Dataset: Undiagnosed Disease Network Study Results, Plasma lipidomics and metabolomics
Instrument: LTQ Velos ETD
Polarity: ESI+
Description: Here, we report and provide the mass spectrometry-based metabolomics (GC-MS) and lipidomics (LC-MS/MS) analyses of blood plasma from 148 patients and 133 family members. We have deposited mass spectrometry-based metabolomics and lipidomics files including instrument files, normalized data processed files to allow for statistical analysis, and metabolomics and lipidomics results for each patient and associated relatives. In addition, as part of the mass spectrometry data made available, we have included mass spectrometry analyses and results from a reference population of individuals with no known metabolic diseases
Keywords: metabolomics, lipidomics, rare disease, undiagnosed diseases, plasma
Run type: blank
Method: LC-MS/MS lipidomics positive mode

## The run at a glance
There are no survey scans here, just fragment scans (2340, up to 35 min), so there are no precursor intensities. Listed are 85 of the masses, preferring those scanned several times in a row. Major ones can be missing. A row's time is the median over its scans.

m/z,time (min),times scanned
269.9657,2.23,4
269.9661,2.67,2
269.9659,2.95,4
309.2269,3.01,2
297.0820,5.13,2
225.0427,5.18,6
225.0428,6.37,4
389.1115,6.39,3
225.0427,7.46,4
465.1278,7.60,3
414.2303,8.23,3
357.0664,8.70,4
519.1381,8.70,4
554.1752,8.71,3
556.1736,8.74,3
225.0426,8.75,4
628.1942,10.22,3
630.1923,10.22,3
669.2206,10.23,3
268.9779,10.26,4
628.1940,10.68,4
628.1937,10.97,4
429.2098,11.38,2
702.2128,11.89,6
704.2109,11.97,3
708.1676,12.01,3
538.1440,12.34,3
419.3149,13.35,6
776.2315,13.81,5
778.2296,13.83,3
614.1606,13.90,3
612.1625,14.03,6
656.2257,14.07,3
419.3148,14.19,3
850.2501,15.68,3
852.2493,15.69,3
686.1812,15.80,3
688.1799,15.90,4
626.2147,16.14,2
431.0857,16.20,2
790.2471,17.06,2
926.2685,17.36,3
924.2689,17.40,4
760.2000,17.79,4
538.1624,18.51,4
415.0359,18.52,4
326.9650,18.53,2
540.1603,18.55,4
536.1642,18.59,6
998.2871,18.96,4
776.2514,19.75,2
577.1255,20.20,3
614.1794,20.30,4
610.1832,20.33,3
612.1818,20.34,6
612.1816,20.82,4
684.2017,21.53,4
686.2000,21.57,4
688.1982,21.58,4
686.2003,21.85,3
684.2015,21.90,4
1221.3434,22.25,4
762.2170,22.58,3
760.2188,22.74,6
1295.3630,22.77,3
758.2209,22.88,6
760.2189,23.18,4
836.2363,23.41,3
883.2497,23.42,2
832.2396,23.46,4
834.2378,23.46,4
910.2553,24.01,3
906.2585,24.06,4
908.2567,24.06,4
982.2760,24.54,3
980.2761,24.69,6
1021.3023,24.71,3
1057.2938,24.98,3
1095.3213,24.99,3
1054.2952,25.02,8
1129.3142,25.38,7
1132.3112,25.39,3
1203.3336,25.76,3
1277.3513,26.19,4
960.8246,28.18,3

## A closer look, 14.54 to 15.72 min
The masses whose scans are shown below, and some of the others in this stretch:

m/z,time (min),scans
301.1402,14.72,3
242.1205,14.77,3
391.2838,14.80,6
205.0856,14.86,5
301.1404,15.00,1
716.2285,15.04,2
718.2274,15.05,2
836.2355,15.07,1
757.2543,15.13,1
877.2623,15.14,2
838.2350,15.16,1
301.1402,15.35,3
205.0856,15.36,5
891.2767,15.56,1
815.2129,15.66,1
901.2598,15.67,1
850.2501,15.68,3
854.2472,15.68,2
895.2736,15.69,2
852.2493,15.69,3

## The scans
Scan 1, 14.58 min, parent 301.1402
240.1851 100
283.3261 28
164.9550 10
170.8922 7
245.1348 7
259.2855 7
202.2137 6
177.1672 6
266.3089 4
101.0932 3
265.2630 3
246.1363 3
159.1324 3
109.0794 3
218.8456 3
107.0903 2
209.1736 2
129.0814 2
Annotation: Best ion formula, uncertain: C16H22NaO4+. This scan alone may not settle the call. Much of the strong signal is not assigned to this ion.

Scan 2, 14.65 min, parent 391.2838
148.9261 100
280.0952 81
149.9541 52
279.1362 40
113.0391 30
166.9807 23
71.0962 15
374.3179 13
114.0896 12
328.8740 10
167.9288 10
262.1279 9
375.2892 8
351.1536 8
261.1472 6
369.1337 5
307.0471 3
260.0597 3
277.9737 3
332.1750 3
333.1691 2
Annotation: Best ion formula, uncertain: C24H39O4+. Much of the strong signal is not assigned to this ion.

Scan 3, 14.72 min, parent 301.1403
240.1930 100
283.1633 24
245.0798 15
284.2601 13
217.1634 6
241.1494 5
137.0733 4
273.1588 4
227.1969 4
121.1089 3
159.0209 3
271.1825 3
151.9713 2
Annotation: Best ion formula, uncertain: C16H22NaO4+. This scan alone may not settle the call. Much of the strong signal is not assigned to this ion.

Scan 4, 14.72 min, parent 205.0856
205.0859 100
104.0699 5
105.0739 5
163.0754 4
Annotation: Ion C12H13O3+, likely [M+H]+ of C12H12O3; structure open.

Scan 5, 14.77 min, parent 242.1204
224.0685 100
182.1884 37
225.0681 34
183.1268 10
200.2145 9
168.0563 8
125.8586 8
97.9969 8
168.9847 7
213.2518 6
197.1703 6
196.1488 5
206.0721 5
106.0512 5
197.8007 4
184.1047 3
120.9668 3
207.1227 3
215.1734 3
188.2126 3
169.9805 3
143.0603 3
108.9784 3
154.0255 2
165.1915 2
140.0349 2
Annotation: Best ion formula, uncertain: C12H20NO2S+. This scan alone may not settle the call. Much of the strong signal is not assigned to this ion.

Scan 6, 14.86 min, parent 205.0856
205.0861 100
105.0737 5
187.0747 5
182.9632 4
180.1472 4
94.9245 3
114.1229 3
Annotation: Best ion formula, uncertain: C12H13O3+. This scan alone may not settle the call.

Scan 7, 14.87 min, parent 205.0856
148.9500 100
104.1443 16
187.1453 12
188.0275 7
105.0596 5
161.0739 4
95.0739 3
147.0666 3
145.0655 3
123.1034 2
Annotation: Best ion formula, uncertain: C12H13O3+. This scan alone may not settle the call. Much of the strong signal is not assigned to this ion.

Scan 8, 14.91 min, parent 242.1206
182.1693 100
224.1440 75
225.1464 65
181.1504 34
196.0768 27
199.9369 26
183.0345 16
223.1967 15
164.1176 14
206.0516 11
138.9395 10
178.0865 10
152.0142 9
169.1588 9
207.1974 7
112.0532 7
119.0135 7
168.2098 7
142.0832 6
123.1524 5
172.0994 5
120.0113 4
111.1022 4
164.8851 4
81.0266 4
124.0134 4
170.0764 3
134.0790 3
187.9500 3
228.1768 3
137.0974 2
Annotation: Best ion formula, uncertain: C12H20NO2S+. This scan alone may not settle the call. Much of the strong signal is not assigned to this ion.

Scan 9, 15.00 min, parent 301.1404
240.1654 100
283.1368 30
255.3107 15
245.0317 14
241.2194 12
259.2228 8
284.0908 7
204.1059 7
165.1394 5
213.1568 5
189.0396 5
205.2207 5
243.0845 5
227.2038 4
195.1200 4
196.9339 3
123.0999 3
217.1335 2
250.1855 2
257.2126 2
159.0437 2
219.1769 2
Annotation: Best ion formula, uncertain: C16H22NaO4+. This scan alone may not settle the call. Much of the strong signal is not assigned to this ion.

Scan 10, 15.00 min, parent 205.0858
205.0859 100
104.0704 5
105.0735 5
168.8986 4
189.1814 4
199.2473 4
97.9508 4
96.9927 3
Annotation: Best ion formula, uncertain: C12H13O3+. This scan alone may not settle the call.

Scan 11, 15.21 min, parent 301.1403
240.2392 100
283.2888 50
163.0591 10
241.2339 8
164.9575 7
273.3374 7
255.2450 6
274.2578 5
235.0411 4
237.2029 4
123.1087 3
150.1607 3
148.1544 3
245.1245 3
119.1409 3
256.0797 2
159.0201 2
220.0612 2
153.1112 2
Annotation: Best ion formula, uncertain: C16H22NaO4+. Possibly formed in the source. Much of the strong signal is not assigned to this ion.

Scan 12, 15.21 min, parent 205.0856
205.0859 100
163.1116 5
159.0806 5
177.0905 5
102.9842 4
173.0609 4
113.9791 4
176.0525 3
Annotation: Best ion formula, uncertain: C12H13O3+.

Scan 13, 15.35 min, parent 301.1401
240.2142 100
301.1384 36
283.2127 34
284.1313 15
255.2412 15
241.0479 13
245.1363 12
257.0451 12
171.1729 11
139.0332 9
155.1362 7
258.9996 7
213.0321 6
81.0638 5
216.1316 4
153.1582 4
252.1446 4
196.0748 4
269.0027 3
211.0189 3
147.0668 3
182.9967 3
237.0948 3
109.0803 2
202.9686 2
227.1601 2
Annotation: The ion is C16H22NaO4+. Another ion of the same compound would help confirm this. Much of the strong signal is not assigned to this ion.

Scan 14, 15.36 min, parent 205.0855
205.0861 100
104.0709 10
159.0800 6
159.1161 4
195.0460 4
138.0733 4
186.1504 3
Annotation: Best ion formula, uncertain: C12H13O3+. This scan alone may not settle the call.

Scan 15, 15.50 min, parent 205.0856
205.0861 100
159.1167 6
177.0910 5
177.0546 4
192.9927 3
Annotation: The ion is C12H13O3+. (p = 0.92).
Ranked candidates: 4-(4-ethoxyphenyl)-4-oxobutanoic acid, CCOc1ccc(C(=O)CCC(=O)O)cc1 as [M+H-H2O]+: 4%; 7-hydroxy-2,3-dimethyl-4H-chromene-4-carbaldehyde, CC1=C(C)C(C=O)c2ccc(O)cc2O1 as [M+H]+: 4%; C=CCc1cc(O)c(C=O)c2c1OCC2 as [M+H]+: 3%; something else: 89%
Peak assignments: 177.0546 C10H9O3+ loss of C2H4; 177.0910 C11H13O2+ loss of CO; 205.0861 precursor

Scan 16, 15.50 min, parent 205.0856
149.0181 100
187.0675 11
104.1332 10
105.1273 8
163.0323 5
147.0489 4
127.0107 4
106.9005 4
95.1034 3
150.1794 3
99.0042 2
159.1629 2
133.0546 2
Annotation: Best ion formula, uncertain: C12H13O3+. Much of the strong signal is not assigned to this ion.

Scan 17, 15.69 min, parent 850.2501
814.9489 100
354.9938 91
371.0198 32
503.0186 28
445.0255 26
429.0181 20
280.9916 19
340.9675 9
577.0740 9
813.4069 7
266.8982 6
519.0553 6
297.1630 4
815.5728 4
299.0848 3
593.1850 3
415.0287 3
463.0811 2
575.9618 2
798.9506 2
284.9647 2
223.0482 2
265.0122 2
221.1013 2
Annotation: Reads as siloxane background ion. This scan alone may not settle the call. (p = 0.93)

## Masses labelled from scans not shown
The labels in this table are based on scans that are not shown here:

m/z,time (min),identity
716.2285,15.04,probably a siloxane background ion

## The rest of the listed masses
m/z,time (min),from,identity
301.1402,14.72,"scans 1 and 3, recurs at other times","tentatively C16H22NaO4+ (the spectrum may be mixed) (perhaps background, or a peak's tail)"
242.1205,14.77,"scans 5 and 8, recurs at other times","tentatively C12H20NO2S+ (the spectrum may be mixed) (perhaps background, or a peak's tail)"
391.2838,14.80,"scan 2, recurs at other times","tentatively C24H39O4+ (the spectrum may be mixed) (perhaps background, or a peak's tail)"
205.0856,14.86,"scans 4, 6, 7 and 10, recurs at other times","probably C12H12O3 [M+H]+ (perhaps background, or a peak's tail)"
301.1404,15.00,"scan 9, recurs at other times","tentatively C16H22NaO4+ (the spectrum may be mixed) (perhaps background, or a peak's tail)"
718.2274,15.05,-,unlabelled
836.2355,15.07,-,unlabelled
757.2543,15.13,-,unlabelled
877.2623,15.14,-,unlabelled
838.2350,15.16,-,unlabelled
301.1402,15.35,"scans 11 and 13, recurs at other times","tentatively C16H22NaO4+ (the spectrum may be mixed) (perhaps background, or a peak's tail)"
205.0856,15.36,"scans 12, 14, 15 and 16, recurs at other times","tentatively C12H13O3+ (perhaps background, or a peak's tail)"
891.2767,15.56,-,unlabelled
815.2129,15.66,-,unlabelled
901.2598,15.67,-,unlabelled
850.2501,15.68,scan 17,probably a siloxane background ion
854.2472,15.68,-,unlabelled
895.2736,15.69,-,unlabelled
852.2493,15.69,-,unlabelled